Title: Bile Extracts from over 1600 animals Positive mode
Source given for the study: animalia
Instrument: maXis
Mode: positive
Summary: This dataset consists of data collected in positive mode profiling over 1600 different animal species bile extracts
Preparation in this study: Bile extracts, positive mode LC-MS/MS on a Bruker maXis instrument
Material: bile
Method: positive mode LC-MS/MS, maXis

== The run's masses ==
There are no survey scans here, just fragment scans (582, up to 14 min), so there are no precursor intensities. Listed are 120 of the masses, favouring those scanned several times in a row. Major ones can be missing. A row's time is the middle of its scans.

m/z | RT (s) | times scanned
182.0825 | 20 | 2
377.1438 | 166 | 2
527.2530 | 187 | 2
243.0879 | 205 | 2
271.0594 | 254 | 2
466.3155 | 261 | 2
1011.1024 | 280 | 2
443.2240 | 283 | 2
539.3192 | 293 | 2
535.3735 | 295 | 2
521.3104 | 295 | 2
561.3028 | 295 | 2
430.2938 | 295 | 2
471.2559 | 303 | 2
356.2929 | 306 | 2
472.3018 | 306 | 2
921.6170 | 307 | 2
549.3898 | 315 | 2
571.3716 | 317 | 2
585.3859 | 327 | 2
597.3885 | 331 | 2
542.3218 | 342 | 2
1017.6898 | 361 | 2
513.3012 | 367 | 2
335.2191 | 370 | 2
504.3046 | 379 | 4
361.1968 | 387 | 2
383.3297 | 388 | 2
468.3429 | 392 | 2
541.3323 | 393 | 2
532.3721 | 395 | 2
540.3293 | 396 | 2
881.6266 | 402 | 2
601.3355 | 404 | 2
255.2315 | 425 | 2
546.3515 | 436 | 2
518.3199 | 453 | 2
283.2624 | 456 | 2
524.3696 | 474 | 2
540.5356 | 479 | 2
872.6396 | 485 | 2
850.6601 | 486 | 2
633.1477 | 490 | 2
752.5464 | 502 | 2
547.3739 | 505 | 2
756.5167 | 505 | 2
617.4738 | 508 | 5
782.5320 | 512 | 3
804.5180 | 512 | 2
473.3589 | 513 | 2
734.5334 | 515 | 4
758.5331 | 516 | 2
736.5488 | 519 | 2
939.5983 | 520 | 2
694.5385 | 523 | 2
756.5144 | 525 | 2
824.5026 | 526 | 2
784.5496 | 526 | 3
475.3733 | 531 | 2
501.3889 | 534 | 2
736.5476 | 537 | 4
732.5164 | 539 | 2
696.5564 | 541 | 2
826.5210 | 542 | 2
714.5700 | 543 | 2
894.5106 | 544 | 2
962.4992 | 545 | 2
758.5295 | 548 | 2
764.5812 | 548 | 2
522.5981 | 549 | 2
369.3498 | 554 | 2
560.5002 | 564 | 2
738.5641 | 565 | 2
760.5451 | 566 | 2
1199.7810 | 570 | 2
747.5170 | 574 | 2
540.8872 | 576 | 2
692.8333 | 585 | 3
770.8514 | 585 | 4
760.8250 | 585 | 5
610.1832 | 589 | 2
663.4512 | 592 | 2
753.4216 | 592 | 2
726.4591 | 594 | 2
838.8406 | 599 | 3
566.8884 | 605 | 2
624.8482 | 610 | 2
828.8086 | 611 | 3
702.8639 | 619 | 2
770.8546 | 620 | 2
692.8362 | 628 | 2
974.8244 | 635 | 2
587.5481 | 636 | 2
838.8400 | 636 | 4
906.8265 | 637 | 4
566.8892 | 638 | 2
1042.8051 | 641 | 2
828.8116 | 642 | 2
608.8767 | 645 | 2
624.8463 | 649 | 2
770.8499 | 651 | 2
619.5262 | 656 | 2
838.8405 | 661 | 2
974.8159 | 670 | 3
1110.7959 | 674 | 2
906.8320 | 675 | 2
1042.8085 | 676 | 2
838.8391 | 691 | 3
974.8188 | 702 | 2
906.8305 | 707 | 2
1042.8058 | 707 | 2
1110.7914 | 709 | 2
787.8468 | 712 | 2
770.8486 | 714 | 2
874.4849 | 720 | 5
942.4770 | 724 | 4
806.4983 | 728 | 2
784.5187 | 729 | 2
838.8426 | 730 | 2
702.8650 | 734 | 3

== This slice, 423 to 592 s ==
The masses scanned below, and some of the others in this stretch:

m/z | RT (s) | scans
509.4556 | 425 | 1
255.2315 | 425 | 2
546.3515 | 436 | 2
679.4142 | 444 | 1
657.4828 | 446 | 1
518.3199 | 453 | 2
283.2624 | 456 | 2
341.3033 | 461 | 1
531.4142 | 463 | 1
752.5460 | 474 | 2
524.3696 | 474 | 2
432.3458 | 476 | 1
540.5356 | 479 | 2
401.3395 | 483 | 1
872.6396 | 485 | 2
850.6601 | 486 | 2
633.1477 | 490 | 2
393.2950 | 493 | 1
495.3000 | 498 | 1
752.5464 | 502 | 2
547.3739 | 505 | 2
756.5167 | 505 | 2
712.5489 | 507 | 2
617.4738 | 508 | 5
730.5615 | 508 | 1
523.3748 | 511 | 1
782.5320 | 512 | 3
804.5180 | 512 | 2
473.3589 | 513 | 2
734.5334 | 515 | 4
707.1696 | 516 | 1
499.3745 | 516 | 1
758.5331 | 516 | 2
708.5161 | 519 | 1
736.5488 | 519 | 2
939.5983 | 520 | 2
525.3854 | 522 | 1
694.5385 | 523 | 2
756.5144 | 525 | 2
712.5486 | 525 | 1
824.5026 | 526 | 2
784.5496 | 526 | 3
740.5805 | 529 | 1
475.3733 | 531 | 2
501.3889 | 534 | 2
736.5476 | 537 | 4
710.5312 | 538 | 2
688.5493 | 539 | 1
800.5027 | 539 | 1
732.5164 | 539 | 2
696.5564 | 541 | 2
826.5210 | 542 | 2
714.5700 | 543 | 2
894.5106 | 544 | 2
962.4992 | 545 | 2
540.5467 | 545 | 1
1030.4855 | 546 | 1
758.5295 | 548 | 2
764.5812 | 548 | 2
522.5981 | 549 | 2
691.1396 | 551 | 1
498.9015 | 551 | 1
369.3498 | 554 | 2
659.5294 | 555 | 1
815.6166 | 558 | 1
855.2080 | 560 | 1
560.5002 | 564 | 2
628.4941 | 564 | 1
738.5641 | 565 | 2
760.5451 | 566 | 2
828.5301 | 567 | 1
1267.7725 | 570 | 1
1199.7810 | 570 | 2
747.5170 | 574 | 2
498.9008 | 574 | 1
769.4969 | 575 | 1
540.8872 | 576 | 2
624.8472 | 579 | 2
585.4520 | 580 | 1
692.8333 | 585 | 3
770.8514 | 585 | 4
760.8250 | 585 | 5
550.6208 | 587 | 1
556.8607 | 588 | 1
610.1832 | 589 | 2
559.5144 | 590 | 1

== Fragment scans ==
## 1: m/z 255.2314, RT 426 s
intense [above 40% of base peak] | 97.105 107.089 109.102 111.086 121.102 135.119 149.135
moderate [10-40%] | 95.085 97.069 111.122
Ion formula C16H31O2+; adduct and structure open. Much of the strong signal is not assigned to this ion.

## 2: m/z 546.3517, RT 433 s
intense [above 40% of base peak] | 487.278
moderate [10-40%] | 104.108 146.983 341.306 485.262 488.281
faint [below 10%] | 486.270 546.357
[M+Na]+ of C26H54NO7P. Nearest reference: LPC 18:0; the fit is partial. The spectrum gives chain length, not branching or attachment site. (lysophosphatidylcholine).
Peaks: 104.108 = C5H14NO+; 146.983 = C2H5NaO4P+; 341.306 = C21H41O3+; 487.278 = C23H45NaO7P+; 546.357 = precursor

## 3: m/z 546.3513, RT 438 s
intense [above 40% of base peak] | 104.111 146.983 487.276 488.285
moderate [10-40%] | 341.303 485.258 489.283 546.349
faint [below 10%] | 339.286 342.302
Tentative composition C26H54NNaO7P+. Another ion of the same compound would help confirm this.

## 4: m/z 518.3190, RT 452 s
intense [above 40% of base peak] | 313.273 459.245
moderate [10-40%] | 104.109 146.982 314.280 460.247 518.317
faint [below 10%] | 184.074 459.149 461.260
Tentative composition C24H50NNaO7P+. This scan alone may not settle the call.

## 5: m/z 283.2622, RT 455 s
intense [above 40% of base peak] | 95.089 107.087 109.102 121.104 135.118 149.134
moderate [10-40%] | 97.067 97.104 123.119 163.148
Tentative composition C18H35O2+. This scan alone may not settle the call.

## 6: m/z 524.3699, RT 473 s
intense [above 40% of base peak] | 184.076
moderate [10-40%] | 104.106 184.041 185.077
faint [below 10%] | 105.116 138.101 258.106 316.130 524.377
Ion formula C26H55NO7P+; adduct and structure open. Estimated probability 1.00. Likely class: Glycerophospholipids.

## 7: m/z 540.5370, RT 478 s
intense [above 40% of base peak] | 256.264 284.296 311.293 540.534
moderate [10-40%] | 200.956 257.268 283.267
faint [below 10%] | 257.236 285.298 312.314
Tentative composition C34H70NO3+. This scan alone may not settle the call. Estimated probability 0.69.
Peaks: 256.264 = C16H34NO+; 283.267 = C18H35O2+; 284.296 = C18H38NO+; 540.534 = precursor

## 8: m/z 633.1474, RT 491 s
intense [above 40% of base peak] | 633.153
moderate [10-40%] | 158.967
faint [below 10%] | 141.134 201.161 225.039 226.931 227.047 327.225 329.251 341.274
Reads as siloxane background ion. This scan alone may not settle the call. Estimated probability 0.93.

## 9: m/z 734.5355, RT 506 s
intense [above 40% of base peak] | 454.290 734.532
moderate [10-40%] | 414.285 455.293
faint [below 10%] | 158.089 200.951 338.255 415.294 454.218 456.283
Ion formula C44H73NNaO6+; adduct and structure open. Another ion of the same compound would help confirm this.

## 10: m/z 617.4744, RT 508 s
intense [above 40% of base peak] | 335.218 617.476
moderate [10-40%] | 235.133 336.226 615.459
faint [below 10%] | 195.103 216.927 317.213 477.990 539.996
Tentative composition C36H66NaO6+. This scan alone may not settle the call.

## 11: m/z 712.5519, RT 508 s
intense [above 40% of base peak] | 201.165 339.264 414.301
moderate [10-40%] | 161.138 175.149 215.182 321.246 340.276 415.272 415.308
Tentatively CCCCCC=CCC=CCCCCCCCC(=O)OC1CCC2(C)C(CCC3C2CC(O)C2(C)C(C(C)CCC(=O)NCC(=O)O)CCC32)C1 or a related isomer (C44H73NO6, [M+H]+). Estimated probability 0.67. Likely class: Steroids and steroid derivatives.
Peaks: 175.149 = C13H19+; 201.165 = C15H21+; 215.182 = C16H23+; 340.276 = C24H36O+•; 414.301 = C26H40NO3+; 415.272 = C25H37NO4+•; 415.308 = C23H43O6+

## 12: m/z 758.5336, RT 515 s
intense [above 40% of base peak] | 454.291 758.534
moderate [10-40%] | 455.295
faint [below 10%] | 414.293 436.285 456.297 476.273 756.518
Ion formula C46H73NNaO6+; adduct and structure open. Another ion of the same compound would help confirm this.

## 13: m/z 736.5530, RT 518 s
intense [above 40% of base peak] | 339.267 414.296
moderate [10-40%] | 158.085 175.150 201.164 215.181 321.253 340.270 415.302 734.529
Tentatively CCC=CCC=CCC=CCC=CCCCCCCC(=O)OC1CCC2(C)C(CCC3C2CC(O)C2(C)C(C(C)CCC(=O)NCC(=O)O)CCC32)C1 or a related isomer (C46H73NO6, [M+H]+). Estimated probability 0.54. Likely class: Steroids and steroid derivatives.
Peaks: 175.150 = C13H19+; 201.164 = C15H21+; 215.181 = C16H23+; 414.296 = C30H38O+•

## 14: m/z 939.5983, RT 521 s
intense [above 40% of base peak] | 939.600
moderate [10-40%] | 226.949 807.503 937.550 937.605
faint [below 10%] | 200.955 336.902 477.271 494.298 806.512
Tentative composition C49H89NaO13P+. This scan alone may not settle the call.

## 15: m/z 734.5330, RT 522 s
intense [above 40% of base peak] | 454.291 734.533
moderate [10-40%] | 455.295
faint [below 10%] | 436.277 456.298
Tentative composition C44H73NNaO6+. Another ion of the same compound would help confirm this.

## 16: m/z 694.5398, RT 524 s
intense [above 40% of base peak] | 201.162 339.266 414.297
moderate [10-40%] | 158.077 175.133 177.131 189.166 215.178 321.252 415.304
Tentative composition C44H72NO5+. Another ion of the same compound would help confirm this.

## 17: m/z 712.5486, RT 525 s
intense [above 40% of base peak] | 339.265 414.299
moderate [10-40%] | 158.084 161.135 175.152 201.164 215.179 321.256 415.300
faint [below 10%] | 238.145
Tentative composition C44H74NO6+. Another ion of the same compound would help confirm this.

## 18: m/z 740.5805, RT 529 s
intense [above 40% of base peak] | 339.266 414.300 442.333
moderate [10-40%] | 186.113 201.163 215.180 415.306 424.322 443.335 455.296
Tentative composition C46H78NO6+. Estimated probability 0.80.
Peaks: 186.113 = C9H16NO3+; 215.180 = C16H23+; 414.300 = C26H40NO3+; 424.322 = C28H42NO2+; 442.333 = C28H44NO3+

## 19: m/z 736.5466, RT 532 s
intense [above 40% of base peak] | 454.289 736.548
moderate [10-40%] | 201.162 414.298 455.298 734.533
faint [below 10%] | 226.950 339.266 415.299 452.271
Tentative composition C44H75NNaO6+.

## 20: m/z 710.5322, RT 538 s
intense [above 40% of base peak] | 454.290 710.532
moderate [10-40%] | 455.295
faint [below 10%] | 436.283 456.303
Tentative composition C42H73NNaO6+. This scan alone may not settle the call.

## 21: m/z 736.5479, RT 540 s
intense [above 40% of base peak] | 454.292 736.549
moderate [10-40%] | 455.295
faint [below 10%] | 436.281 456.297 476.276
Tentative composition C44H75NNaO6+. This scan alone may not settle the call.

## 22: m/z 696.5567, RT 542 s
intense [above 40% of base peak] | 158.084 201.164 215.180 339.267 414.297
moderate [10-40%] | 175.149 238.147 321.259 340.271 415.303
Tentative composition C44H74NO5+. Another ion of the same compound would help confirm this.

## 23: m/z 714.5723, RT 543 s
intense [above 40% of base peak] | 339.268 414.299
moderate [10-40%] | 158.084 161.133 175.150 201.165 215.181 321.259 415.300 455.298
Fragments with one fitting formula: 161.133 C12H17+.

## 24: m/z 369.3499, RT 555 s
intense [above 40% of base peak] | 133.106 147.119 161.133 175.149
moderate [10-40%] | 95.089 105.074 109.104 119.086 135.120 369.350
Ion formula C27H45+; adduct and structure open. This scan alone may not settle the call.

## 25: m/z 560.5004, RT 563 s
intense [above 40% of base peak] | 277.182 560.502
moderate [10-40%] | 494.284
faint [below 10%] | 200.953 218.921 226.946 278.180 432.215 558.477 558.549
Reads as inorganic or metal-containing ion. This scan alone may not settle the call. Estimated probability 0.78.

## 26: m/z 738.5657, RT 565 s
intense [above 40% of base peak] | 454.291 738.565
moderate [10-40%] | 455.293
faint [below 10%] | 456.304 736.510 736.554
Tentative composition C44H77NNaO6+. Another ion of the same compound would help confirm this.

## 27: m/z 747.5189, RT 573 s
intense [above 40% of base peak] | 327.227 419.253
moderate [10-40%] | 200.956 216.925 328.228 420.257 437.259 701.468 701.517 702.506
Losses from the precursor: CH3NO to 702.506, CH2O2 to 701.517.

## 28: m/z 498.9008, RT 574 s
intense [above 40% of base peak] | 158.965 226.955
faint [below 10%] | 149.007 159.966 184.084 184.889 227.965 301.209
Reads as salt cluster ion. Estimated probability 0.80.

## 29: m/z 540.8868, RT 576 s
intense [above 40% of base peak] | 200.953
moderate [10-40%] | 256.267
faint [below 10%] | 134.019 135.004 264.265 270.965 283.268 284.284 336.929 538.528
Reads as inorganic or metal-containing ion. This scan alone may not settle the call. Estimated probability 0.72.

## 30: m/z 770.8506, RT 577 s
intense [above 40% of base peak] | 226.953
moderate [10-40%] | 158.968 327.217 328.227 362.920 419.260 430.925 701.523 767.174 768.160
Reads as salt cluster ion. This scan alone may not settle the call. Estimated probability 0.88.

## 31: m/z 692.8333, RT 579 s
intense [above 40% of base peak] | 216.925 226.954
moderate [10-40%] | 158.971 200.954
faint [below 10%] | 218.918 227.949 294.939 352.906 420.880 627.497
Reads as inorganic or metal-containing ion. Estimated probability 0.80.

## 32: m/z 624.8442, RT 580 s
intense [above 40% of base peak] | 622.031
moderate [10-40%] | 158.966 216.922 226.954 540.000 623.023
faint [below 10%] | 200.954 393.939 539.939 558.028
Reads as inorganic or metal-containing ion. This scan alone may not settle the call. Estimated probability 0.66.

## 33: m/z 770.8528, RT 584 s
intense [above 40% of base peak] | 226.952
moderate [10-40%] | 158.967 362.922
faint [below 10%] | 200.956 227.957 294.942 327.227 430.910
Reads as salt cluster ion. Estimated probability 0.90.

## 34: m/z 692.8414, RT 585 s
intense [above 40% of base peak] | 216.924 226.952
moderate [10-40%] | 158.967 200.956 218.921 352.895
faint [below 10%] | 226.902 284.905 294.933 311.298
Reads as inorganic or metal-containing ion. Estimated probability 0.80.

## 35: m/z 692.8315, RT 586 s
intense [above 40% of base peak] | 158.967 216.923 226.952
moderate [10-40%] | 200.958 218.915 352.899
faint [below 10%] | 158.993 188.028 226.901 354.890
Reads as inorganic or metal-containing ion. Estimated probability 0.80.

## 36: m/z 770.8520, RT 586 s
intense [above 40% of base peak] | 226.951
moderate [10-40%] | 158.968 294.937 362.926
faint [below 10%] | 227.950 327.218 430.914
Reads as salt cluster ion. This scan alone may not settle the call. Estimated probability 0.88.

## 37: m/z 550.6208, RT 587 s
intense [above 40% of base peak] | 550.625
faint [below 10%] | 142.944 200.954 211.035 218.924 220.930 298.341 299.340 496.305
Reads as inorganic or metal-containing ion. This scan alone may not settle the call. Estimated probability 0.58.

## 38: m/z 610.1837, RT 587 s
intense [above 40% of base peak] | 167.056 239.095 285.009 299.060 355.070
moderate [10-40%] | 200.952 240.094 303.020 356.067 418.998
Reads as siloxane background ion. Estimated probability 0.95.

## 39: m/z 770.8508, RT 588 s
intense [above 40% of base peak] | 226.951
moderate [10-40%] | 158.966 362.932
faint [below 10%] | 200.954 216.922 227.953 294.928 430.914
Reads as salt cluster ion. This scan alone may not settle the call. Estimated probability 0.88.

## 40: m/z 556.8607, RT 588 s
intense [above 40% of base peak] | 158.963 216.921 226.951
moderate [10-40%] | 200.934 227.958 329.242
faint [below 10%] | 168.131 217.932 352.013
Reads as inorganic or metal-containing ion. Estimated probability 0.80.

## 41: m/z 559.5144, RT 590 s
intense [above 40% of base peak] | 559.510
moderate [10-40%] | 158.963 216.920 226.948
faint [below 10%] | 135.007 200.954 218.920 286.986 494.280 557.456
Reads as inorganic or metal-containing ion. Estimated probability 0.80.

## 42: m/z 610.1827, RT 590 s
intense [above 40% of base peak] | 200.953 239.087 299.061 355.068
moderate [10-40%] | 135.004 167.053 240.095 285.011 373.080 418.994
Reads as siloxane background ion. This scan alone may not settle the call. Estimated probability 0.93.

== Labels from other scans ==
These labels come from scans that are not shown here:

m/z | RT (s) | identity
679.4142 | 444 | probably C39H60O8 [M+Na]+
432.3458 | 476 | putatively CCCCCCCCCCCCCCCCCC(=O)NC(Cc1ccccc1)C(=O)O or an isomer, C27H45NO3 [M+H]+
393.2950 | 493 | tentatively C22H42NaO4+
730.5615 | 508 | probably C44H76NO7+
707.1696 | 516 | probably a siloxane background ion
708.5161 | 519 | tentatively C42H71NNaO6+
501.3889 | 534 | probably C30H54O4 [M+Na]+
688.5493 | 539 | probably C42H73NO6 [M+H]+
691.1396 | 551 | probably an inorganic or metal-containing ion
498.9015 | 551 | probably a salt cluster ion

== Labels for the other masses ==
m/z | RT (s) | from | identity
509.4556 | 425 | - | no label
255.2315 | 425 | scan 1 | probably C16H31O2+ (the spectrum may be mixed)
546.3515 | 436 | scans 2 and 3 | tentatively LPC 18:0 or an isomer, C26H54NO7P [M+Na]+
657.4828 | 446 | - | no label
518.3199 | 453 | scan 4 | tentatively C24H50NNaO7P+
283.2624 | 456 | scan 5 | tentatively C18H35O2+
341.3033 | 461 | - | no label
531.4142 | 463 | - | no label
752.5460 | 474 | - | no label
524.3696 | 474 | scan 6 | C26H55NO7P+
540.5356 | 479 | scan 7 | tentatively C34H70NO3+
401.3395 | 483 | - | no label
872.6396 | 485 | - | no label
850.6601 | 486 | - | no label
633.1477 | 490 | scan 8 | probably a siloxane background ion
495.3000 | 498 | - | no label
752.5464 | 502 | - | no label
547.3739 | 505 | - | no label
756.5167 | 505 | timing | probably [M+2Na-H]+ of the molecule that gives 712.5489 (C44H73NO6)
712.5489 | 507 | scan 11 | tentatively CCCCCC=CCC=CCCCCCCCC(=O)OC1CCC2(C)C(CCC3C2CC(O)C2(C)C(C(C)CCC(=O)NCC(=O)O)CCC32)C1 or an isomer, C44H73NO6 [M+H]+
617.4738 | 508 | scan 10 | tentatively C36H66NaO6+
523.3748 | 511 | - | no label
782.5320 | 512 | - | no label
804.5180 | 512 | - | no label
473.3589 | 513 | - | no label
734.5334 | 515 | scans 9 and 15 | probably C44H73NNaO6+
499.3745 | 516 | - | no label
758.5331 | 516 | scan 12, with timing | probably [M+Na]+ of the molecule that gives 736.5488 (C46H73NO6)
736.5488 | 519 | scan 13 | tentatively CCC=CCC=CCC=CCC=CCCCCCCC(=O)OC1CCC2(C)C(CCC3C2CC(O)C2(C)C(C(C)CCC(=O)NCC(=O)O)CCC32)C1 or an isomer, C46H73NO6 [M+H]+
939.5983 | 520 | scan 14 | tentatively C49H89NaO13P+
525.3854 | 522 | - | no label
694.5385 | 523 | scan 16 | tentatively C44H72NO5+
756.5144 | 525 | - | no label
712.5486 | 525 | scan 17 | tentatively C44H74NO6+
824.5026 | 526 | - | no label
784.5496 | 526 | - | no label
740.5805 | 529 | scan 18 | tentatively C46H78NO6+
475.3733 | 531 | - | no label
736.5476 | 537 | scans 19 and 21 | tentatively C44H75NNaO6+
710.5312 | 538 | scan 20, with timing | probably [M+Na]+ of the molecule that gives 688.5493 (C42H73NO6)
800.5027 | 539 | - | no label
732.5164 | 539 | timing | probably [M+2Na-H]+ of the molecule that gives 688.5493 (C42H73NO6)
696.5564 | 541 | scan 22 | tentatively C44H74NO5+
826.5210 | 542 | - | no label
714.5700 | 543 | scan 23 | no label
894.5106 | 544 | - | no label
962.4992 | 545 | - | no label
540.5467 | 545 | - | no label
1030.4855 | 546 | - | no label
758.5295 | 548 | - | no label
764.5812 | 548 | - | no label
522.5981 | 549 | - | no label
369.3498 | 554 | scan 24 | probably C27H45+
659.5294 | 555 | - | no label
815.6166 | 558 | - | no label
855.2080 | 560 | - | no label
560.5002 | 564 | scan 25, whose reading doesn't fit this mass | no label
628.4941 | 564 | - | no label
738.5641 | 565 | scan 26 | tentatively C44H77NNaO6+
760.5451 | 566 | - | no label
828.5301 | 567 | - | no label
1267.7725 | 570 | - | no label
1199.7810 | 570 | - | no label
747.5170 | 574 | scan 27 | no label
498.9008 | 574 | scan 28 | probably a salt cluster ion
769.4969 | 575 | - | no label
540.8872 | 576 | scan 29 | probably an inorganic or metal-containing ion
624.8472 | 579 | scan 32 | probably an inorganic or metal-containing ion
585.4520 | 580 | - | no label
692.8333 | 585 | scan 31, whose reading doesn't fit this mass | no label
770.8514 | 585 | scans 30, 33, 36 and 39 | probably a salt cluster ion
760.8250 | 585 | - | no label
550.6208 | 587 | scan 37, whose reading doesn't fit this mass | no label
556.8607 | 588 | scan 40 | probably an inorganic or metal-containing ion
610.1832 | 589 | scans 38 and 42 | probably a siloxane background ion
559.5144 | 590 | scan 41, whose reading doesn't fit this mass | no label

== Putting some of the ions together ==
- At 507 s, 2 masses probably come from one molecule, tentatively CCCCCC=CCC=CCCCCCCCC(=O)OC1CCC2(C)C(CCC3C2CC(O)C2(C)C(C(C)CCC(=O)NCC(=O)O)CCC32)C1 or an isomer (C44H73NO6): 712.5489 [M+H]+ and 756.5167 [M+2Na-H]+.
- At 519 s, 2 masses probably come from one molecule, tentatively CCC=CCC=CCC=CCC=CCCCCCCC(=O)OC1CCC2(C)C(CCC3C2CC(O)C2(C)C(C(C)CCC(=O)NCC(=O)O)CCC32)C1 or an isomer (C46H73NO6): 736.5488 [M+H]+ and 758.5331 [M+Na]+.
- At 539 s, 3 masses probably come from one molecule, C42H73NO6: 688.5493 [M+H]+, 710.5312 [M+Na]+ and 732.5164 [M+2Na-H]+.